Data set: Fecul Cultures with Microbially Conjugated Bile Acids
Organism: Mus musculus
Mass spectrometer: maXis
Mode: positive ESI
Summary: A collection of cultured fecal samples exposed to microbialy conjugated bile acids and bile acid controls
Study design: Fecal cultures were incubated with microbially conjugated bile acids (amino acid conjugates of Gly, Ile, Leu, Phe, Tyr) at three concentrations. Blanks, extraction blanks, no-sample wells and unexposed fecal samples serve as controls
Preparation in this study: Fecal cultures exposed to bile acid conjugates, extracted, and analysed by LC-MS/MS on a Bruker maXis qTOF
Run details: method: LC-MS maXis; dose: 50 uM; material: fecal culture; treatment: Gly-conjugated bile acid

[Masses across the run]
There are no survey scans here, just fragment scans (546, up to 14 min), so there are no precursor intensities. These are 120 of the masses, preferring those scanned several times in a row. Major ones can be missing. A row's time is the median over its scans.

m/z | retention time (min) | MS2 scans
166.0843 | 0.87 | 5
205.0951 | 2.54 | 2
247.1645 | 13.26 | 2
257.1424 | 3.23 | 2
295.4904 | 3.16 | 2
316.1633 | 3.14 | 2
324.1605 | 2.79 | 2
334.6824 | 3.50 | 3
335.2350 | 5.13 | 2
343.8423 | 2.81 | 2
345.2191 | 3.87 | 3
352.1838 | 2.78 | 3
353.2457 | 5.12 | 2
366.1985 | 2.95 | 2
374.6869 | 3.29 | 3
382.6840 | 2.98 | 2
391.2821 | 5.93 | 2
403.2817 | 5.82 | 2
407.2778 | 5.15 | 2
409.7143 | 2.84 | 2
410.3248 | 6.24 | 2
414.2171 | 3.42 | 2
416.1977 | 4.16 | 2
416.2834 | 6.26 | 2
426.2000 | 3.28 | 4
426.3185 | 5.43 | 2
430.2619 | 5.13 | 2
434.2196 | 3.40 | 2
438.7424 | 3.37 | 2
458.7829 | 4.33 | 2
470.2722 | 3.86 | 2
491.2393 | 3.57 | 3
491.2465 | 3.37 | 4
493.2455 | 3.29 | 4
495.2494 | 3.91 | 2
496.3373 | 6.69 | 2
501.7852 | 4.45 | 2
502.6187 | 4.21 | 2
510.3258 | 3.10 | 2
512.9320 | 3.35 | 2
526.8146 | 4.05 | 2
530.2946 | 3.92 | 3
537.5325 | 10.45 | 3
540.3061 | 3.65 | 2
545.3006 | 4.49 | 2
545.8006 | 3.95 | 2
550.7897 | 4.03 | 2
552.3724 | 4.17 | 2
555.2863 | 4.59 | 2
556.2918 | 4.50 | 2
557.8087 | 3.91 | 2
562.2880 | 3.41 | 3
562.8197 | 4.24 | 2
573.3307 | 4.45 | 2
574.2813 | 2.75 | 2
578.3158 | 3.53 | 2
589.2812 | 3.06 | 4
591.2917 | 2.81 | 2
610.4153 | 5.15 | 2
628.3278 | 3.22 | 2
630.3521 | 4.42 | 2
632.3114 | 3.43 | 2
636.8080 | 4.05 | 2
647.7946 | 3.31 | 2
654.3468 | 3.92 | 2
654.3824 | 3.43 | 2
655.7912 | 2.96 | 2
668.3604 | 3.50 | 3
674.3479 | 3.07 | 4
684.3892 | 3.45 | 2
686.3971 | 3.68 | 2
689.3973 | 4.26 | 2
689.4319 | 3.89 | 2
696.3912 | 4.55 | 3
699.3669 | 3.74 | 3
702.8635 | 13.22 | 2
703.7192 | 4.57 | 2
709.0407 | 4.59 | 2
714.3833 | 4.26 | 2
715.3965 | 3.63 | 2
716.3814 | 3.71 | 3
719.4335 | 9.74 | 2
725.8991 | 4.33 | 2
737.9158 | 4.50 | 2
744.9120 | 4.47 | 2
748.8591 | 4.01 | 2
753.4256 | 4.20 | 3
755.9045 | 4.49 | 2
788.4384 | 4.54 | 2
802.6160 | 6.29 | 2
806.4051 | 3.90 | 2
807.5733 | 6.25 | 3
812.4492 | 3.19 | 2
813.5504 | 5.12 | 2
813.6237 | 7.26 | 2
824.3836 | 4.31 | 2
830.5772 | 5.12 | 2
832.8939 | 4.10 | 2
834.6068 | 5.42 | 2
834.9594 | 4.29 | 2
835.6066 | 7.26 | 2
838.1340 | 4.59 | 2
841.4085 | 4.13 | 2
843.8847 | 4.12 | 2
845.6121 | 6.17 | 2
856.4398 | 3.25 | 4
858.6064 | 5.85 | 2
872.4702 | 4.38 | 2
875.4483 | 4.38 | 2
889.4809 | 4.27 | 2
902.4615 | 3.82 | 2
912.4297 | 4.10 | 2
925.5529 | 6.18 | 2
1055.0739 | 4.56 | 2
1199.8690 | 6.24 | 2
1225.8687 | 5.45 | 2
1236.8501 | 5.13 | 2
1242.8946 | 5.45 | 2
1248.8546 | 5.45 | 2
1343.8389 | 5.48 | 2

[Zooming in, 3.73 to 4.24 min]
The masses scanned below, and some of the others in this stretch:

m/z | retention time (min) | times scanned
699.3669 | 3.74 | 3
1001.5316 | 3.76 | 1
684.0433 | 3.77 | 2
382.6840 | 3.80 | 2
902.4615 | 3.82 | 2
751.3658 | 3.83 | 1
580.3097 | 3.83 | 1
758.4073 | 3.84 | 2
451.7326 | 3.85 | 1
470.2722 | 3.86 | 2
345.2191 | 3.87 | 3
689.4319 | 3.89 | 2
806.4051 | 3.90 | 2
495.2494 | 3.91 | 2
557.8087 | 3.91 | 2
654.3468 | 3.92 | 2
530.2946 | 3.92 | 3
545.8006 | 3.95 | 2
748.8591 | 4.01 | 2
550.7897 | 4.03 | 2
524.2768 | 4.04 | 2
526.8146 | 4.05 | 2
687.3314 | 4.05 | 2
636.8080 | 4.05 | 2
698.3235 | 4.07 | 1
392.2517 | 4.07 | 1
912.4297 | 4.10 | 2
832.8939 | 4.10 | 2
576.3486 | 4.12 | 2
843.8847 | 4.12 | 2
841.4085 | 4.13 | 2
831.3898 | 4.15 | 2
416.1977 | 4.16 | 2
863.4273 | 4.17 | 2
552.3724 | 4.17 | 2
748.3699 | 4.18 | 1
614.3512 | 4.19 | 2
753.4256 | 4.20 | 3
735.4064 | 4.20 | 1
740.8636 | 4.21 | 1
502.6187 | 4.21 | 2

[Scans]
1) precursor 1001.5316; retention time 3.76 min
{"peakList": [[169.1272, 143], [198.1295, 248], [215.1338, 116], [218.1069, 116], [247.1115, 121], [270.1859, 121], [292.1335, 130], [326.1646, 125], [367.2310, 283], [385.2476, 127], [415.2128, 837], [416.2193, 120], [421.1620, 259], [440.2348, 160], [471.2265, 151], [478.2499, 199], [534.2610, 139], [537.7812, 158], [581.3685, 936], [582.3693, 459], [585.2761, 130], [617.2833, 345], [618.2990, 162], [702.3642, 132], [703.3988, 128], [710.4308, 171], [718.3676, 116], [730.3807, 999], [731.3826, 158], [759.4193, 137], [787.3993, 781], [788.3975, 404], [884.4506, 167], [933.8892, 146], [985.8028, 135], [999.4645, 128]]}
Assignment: Tentative composition C47H73N10O14+. This scan alone may not settle the call.
Fragment ions: 270.1859 C7H24N7O4+
Possible structures for C47H72N10O14 [M+H]+ (probability): CC(C)CC(NC(=O)C(NC(=O)C1CCCN1C(=O)C(CCC(=O)O)NC(=O)C(CCC(N)=O)NC(=O)C(N)Cc1ccc(O)cc1)C(C)C)C(=O)NCC(=O)N1CCCC1C(=O)NC(C(=O)O)C(C)C: 0.27; other: 0.73

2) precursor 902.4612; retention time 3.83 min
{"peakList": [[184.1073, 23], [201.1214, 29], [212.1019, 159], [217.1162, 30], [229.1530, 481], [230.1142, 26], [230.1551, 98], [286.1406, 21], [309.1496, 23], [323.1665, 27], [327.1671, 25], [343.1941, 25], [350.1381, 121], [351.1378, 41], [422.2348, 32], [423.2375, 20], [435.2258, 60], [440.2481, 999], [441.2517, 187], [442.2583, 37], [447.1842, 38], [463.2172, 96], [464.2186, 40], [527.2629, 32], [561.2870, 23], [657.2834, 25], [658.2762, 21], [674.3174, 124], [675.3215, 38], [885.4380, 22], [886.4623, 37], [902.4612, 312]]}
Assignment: [M+H]+ of C42H63N9O13; a weak lead is CCC(C)C(NC(=O)C1CCCN1C(=O)C(CC(N)=O)NC(=O)C1CCCN1C(=O)C(NC(=O)C(CC(=O)O)NC(=O)C(CO)NC(=O)C(N)Cc1ccccc1)C(C)CC)C(=O)O or something close to it. Class: Peptidomimetics.
Fragment ions: 902.4612 C42H64N9O13+ precursor; 229.1530 C11H21N2O3+; 212.1019 C9H14N3O3+
Possible structures for C42H63N9O13 [M+H]+ (probability): CCC(C)C(NC(=O)C1CCCN1C(=O)C(CC(N)=O)NC(=O)C1CCCN1C(=O)C(NC(=O)C(CC(=O)O)NC(=O)C(CO)NC(=O)C(N)Cc1ccccc1)C(C)CC)C(=O)O: 0.28; other: 0.72

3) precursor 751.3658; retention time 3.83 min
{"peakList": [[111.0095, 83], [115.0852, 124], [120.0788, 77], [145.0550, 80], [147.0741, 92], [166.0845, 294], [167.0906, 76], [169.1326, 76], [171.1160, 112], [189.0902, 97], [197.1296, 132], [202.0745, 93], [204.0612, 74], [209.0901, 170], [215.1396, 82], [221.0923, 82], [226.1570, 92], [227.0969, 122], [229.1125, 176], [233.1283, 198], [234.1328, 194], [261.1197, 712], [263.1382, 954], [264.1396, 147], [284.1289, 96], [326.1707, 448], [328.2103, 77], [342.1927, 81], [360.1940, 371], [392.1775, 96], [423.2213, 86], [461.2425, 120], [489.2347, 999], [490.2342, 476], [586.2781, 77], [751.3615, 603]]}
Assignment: Likely CC(C)C(NC(=O)C1CCCN1C(=O)C(N)Cc1ccc(O)cc1)C(=O)NC(CCC(=O)O)C(=O)N1CCCC1C(=O)NC(Cc1ccccc1)C(=O)O or a close isomer (C38H50N6O10, [M+H]+).
Fragment ions: 751.3615 C38H51N6O10+ precursor; 284.1289 C10H22NO8+; 261.1197 C14H17N2O3+; 229.1125 C5H17N4O6+; 227.0969 C5H15N4O6+; 226.1570 C16H20N+; 215.1396 C15H19O+; 209.0901 C10H13N2O3+; 197.1296 C15H17+; 189.0902 C12H13O2+; 171.1160 C13H15+; 169.1326 C9H17N2O+; 166.0845 C9H12NO2+; 147.0741 C5H11N2O3+; 120.0788 C8H10N+; 115.0852 C5H11N2O+

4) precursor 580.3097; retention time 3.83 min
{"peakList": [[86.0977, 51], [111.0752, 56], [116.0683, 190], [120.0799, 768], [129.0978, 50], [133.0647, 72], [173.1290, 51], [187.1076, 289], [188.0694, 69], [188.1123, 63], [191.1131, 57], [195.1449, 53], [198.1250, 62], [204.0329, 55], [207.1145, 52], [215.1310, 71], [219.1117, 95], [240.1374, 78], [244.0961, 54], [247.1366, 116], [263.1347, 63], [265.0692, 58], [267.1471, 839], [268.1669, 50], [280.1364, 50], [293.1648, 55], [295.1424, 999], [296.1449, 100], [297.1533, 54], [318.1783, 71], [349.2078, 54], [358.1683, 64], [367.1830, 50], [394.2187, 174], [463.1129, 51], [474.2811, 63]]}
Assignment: Tentative composition C31H42N5O6+.
Fragment ions: 358.1683 C14H24N5O6+; 318.1783 C17H24N3O3+; 280.1364 C12H18N5O3+; 268.1669 C18H22NO+; 267.1471 C17H19N2O+; 247.1366 C9H19N4O4+; 244.0961 C14H14NO3+; 240.1374 C16H18NO+; 219.1117 C12H15N2O2+; 207.1145 C16H15+; 198.1250 C14H16N+; 195.1449 C6H19N4O3+; 188.0694 C11H10NO2+; 173.1290 C13H17+; 133.0647 C9H9O+; 120.0799 C8H10N+; 116.0683 C5H10NO2+
Possible structures for C31H41N5O6 [M+H]+ (probability): CC(NC(=O)C(NC(=O)C(Cc1ccccc1)NC(=O)C(N)Cc1ccccc1)C(C)C)C(=O)N1CCCC1C(=O)O: 0.40; other: 0.60

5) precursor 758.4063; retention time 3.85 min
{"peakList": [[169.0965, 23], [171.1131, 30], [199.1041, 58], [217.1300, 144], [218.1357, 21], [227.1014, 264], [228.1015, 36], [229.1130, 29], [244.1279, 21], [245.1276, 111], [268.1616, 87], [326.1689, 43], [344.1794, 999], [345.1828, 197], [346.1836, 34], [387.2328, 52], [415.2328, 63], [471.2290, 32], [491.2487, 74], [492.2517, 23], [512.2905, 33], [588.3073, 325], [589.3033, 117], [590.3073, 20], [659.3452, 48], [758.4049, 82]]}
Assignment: Likely formula C37H55N7O10 ([M+H]+, ion C37H56N7O10+). Class: Carboxylic acids and derivatives. This scan alone may not settle the call.
Fragment ions: 758.4049 C37H56N7O10+ precursor; 217.1300 C13H17N2O+
Possible structures for C37H55N7O10 [M+H]+ (probability): CC(NC(=O)C(N)C(C)C)C(=O)N1CCCC1C(=O)NC(Cc1ccccc1)C(=O)N1CCCC1C(=O)NC(CCC(=O)O)C(=O)NC(C(=O)O)C(C)C (in silico): 0.18; other: 0.82

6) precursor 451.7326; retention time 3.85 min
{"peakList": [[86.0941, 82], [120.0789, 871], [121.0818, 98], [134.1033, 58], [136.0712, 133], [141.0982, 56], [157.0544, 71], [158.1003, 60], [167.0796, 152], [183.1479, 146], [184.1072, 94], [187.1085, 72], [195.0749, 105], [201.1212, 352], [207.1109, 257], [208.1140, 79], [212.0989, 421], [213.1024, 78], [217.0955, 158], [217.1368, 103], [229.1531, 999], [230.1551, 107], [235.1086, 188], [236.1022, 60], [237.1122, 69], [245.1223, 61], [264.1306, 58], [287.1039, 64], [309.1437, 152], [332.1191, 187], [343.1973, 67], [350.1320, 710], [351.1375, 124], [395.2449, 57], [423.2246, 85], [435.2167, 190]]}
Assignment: By mass alone: 86.0941 C5H12N+.

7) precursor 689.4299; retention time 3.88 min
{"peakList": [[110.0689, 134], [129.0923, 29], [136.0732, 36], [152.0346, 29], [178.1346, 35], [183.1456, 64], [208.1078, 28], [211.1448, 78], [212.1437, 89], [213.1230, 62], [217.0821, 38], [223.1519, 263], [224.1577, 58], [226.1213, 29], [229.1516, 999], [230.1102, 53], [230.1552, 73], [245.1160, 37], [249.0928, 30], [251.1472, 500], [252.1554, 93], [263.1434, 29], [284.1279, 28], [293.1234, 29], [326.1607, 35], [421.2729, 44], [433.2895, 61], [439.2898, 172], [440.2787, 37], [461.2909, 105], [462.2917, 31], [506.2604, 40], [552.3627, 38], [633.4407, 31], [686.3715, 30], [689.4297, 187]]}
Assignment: Likely formula C34H56N8O7 ([M+H]+, ion C34H57N8O7+).
Fragment ions: 689.4297 C34H57N8O7+ precursor; 211.1448 C16H19+; 110.0689 C5H8N3+
Possible structures for C34H56N8O7 [M+H]+ (probability): CC(C)CC(NC(=O)C1CCCN1C(=O)C(CC(C)C)NC(=O)C1CCCN1C(=O)C(CC(C)C)NC(=O)C(N)Cc1cnc[nH]1)C(=O)O: 0.28; other: 0.72

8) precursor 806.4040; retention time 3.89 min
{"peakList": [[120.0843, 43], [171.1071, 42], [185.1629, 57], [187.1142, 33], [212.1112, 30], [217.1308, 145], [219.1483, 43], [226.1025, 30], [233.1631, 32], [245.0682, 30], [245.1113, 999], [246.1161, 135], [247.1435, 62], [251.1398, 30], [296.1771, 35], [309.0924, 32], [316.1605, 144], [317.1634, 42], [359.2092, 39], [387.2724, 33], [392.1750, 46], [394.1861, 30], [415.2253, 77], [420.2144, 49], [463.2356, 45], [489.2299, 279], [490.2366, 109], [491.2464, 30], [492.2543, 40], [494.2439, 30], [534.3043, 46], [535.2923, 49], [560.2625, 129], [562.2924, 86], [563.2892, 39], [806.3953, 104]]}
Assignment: [M+H]+ of C41H55N7O10; a weak lead is CC(NC(=O)C(NC(=O)C(N)Cc1ccccc1)C(C)C)C(=O)N1CCCC1C(=O)NC(Cc1ccccc1)C(=O)N1CCCC1C(=O)NC(CCC(=O)O)C(=O)O or something close to it. Class: Carboxylic acids and derivatives. This scan alone may not settle the call.
Fragment ions: 806.3953 C41H56N7O10+ precursor; 219.1483 C13H19N2O+; 217.1308 C13H17N2O+; 185.1629 C10H21N2O+

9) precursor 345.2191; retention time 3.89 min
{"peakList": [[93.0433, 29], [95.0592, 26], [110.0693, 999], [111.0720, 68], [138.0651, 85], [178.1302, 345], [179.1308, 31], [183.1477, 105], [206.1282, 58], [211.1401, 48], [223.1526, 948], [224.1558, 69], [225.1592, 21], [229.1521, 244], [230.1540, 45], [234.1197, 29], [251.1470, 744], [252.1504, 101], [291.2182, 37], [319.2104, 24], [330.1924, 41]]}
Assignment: Reads as magnesium adduct ion (MgC13H34N2O5Na+).

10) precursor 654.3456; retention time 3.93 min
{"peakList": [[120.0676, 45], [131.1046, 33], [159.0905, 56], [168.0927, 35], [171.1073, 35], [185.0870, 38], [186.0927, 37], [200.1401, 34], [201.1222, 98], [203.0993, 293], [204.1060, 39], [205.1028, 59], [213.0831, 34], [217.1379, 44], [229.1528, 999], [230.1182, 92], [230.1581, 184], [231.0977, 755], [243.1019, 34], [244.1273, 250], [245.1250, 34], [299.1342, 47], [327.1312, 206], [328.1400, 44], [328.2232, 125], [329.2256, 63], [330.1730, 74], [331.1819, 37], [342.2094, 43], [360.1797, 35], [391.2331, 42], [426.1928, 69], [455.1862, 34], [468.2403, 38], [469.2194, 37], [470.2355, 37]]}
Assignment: Likely formula C34H47N5O8 ([M+H]+, ion C34H48N5O8+). Class: Carboxylic acids and derivatives. This scan alone may not settle the call.
Fragment ions: 426.1928 C18H28N5O7+; 330.1730 C13H24N5O5+; 244.1273 C10H18N3O4+; 229.1528 C11H21N2O3+; 203.0993 C8H15N2O4+; 201.1222 C9H17N2O3+; 159.0905 C10H11N2+

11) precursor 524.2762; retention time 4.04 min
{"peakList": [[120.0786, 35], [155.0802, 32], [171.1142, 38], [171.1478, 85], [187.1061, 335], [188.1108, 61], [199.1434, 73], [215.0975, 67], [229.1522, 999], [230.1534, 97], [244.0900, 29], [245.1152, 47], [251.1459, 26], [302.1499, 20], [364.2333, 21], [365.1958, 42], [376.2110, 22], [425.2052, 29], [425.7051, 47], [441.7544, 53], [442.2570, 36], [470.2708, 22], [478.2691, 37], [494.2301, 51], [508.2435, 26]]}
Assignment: Ranked ion formulas (unconfirmed): C26H42N3O6S+, score 0.12.

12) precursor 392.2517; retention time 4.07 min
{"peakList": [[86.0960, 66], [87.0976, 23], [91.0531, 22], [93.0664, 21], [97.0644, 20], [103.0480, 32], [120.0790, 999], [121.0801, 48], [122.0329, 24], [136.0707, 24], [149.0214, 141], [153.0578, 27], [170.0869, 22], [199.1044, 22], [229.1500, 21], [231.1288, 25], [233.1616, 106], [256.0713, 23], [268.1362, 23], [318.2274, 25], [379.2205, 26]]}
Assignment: [M+H]+ of C21H33N3O4; a weak lead is Phe-Ile-Leu, CCC(C)C(NC(=O)C(N)Cc1ccccc1)C(=O)NC(CC(C)C)C(=O)O or something close to it. Class: Polypeptides.
Fragment ions: 233.1616 C14H21N2O+; 149.0214 C8H5O3+; 120.0790 C8H10N+; 86.0960 C5H12N+

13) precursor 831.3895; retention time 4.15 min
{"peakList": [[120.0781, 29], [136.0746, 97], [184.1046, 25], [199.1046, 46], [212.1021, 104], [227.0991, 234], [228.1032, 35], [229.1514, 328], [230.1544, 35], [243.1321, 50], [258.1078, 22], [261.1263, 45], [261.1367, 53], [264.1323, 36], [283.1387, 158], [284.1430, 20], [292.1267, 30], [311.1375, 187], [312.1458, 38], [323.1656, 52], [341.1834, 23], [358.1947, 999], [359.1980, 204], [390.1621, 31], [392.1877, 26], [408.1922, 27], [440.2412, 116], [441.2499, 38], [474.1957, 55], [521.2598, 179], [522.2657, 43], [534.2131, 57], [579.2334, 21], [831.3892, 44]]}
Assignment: Tentative composition C43H55N6O11+.
Fragment ions: 831.3892 C43H55N6O11+ precursor; 261.1367 C18H17N2+; 229.1514 C11H21N2O3+; 199.1046 C9H15N2O3+; 136.0746 C8H10NO+

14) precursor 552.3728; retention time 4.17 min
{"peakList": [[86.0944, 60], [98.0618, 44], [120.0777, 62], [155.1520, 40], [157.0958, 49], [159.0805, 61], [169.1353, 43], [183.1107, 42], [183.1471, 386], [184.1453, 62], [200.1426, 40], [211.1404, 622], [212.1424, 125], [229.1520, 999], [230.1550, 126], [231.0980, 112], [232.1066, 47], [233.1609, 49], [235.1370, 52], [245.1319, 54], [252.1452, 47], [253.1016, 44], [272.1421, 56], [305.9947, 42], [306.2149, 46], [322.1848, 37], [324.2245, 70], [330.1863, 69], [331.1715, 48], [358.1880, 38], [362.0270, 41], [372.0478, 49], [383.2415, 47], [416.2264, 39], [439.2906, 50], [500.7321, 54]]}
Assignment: Likely formula C28H49N5O6 ([M+H]+, ion C28H50N5O6+).
Fragment ions: 383.2415 C21H35O6+; 330.1863 C16H28NO6+; 324.2245 C17H30N3O3+; 306.2149 C17H28N3O2+; 272.1421 C20H18N+; 253.1016 C13H17O5+; 245.1319 C19H17+; 235.1370 C8H19N4O4+; 232.1066 C12H14N3O2+; 231.0980 C14H15O3+; 229.1520 C11H21N2O3+; 200.1426 C14H18N+; 183.1471 C10H19N2O+; 183.1107 C9H15N2O2+; 159.0805 C11H11O+; 157.0958 C7H13N2O2+; 155.1520 C9H19N2+; 86.0944 C5H12N+
Possible structures for C28H49N5O6 [M+H]+ (probability): CC(C)CC(N)C(=O)N1CCCC1C(=O)NC(CC(C)C)C(=O)N1CCCC1C(=O)NC(CC(C)C)C(=O)O: 0.15; CCC(C)C(N)C(=O)N1CCCC1C(=O)NC(C(=O)N1CCCC1C(=O)NC(C(=O)O)C(C)CC)C(C)CC (in silico): 0.03; other: 0.82

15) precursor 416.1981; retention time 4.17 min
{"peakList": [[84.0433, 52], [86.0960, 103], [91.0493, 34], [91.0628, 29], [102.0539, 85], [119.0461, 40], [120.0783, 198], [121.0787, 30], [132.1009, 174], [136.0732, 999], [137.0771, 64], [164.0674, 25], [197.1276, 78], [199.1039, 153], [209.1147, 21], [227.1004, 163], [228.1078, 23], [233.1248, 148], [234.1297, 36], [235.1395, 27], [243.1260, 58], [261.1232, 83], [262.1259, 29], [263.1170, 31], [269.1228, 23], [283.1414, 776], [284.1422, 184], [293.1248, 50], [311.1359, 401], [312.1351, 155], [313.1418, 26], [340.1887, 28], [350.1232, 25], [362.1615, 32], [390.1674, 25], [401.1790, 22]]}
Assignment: By mass alone: 102.0539 C4H8NO2+, 86.0960 C5H12N+.

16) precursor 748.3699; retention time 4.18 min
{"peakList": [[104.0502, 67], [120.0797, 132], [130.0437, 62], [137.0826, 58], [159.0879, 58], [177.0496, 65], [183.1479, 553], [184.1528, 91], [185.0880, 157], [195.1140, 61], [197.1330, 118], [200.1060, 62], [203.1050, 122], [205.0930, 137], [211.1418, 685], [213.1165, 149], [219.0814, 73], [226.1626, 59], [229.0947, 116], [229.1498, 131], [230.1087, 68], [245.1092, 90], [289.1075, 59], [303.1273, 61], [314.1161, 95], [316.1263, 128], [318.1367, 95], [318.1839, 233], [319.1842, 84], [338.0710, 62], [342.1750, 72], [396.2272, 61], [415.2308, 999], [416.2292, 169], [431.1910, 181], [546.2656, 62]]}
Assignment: [M+H]+ of C35H53N7O9S; a weak lead is CSCCC(NC(=O)C(NC(=O)C(N)C(C)O)C(C)O)C(=O)N1CCCC1C(=O)NC(CC(C)C)C(=O)NC(Cc1c[nH]c2ccccc12)C(=O)O or something close to it. Class: Carboxylic acids and derivatives.
Fragment ions: 226.1626 C10H20N5O+; 211.1418 C11H19N2O2+; 183.1479 C10H19N2O+; 120.0797 C8H10N+; 104.0502 C4H10NS+

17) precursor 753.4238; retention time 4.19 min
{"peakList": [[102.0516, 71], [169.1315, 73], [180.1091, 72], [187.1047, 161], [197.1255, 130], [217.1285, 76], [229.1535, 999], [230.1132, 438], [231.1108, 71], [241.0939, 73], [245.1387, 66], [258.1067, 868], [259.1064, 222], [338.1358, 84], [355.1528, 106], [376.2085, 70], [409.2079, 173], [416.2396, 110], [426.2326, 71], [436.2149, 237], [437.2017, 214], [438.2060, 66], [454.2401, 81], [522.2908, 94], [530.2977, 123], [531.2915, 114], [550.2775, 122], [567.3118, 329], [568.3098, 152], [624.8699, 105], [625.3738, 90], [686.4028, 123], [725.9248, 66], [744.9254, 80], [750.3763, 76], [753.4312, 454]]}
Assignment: Unknown.

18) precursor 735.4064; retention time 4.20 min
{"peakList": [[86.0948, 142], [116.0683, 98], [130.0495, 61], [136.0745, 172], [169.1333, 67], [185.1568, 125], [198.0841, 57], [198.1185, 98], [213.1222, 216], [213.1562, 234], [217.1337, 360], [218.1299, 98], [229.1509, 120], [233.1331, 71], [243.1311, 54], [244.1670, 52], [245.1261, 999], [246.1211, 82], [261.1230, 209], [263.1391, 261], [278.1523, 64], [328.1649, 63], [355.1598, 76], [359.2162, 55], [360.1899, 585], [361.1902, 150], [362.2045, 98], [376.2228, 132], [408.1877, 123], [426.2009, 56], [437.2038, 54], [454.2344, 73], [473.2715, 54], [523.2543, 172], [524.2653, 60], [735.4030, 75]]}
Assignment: [M+H]+ of C39H54N6O8; a weak lead is CC(C)CC(N)C(=O)NC(C(=O)NC(Cc1ccc(O)cc1)C(=O)N1CCCC1C(=O)NC(Cc1ccccc1)C(=O)N1CCCC1C(=O)O)C(C)C or something close to it. Class: Polypeptides. This scan alone may not settle the call.
Fragment ions: 735.4030 C39H55N6O8+ precursor; 523.2543 C28H35N4O6+; 278.1523 C19H20NO+; 246.1211 C13H16N3O2+; 245.1261 C14H17N2O2+; 244.1670 C16H22NO+; 233.1331 C7H17N6O3+; 213.1222 C10H17N2O3+; 198.0841 C8H12N3O3+; 169.1333 C9H17N2O+; 136.0745 C8H10NO+; 130.0495 C5H8NO3+; 116.0683 C5H10NO2+; 86.0948 C5H12N+
Possible structures for C39H54N6O8 [M+H]+ (probability): CC(C)CC(N)C(=O)NC(C(=O)NC(Cc1ccc(O)cc1)C(=O)N1CCCC1C(=O)NC(Cc1ccccc1)C(=O)N1CCCC1C(=O)O)C(C)C: 0.31; other: 0.69

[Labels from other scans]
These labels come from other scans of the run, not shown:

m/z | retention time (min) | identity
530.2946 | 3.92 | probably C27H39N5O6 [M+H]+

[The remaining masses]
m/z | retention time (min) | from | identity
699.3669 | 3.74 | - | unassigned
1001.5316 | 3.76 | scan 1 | tentatively C47H73N10O14+
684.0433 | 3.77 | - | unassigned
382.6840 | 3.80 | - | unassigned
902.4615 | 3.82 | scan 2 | tentatively CCC(C)C(NC(=O)C1CCCN1C(=O)C(CC(N)=O)NC(=O)C1CCCN1C(=O)C(NC(=O)C(CC(=O)O)NC(=O)C(CO)NC(=O)C(N)Cc1ccccc1)C(C)CC)C(=O)O or an isomer, C42H63N9O13 [M+H]+
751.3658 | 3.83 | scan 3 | likely CC(C)C(NC(=O)C1CCCN1C(=O)C(N)Cc1ccc(O)cc1)C(=O)NC(CCC(=O)O)C(=O)N1CCCC1C(=O)NC(Cc1ccccc1)C(=O)O or an isomer, C38H50N6O10 [M+H]+
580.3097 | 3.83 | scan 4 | tentatively C31H42N5O6+
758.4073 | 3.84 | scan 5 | probably C37H55N7O10 [M+H]+
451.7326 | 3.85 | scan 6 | unassigned
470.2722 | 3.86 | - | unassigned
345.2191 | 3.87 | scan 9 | probably a magnesium adduct ion
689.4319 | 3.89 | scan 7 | probably C34H56N8O7 [M+H]+
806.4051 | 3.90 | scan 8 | tentatively CC(NC(=O)C(NC(=O)C(N)Cc1ccccc1)C(C)C)C(=O)N1CCCC1C(=O)NC(Cc1ccccc1)C(=O)N1CCCC1C(=O)NC(CCC(=O)O)C(=O)O or an isomer, C41H55N7O10 [M+H]+
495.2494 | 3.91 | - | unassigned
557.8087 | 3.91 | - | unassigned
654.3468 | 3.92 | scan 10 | probably C34H47N5O8 [M+H]+
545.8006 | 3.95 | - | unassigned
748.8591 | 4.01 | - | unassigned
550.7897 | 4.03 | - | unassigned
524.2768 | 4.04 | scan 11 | unassigned
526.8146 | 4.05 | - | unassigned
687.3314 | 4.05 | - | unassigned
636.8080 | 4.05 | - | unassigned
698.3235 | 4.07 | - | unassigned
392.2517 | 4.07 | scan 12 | tentatively Phe-Ile-Leu or an isomer, C21H33N3O4 [M+H]+
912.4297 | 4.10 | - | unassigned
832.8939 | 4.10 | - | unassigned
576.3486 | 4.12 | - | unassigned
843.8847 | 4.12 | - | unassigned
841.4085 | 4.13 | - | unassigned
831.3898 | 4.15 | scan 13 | tentatively C43H55N6O11+
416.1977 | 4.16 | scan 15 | unassigned
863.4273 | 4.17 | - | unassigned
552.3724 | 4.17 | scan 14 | probably C28H49N5O6 [M+H]+
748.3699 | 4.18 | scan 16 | tentatively CSCCC(NC(=O)C(NC(=O)C(N)C(C)O)C(C)O)C(=O)N1CCCC1C(=O)NC(CC(C)C)C(=O)NC(Cc1c[nH]c2ccccc12)C(=O)O or an isomer, C35H53N7O9S [M+H]+
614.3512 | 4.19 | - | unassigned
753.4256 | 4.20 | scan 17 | unassigned
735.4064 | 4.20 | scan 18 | tentatively CC(C)CC(N)C(=O)NC(C(=O)NC(Cc1ccc(O)cc1)C(=O)N1CCCC1C(=O)NC(Cc1ccccc1)C(=O)N1CCCC1C(=O)O)C(C)C or an isomer, C39H54N6O8 [M+H]+
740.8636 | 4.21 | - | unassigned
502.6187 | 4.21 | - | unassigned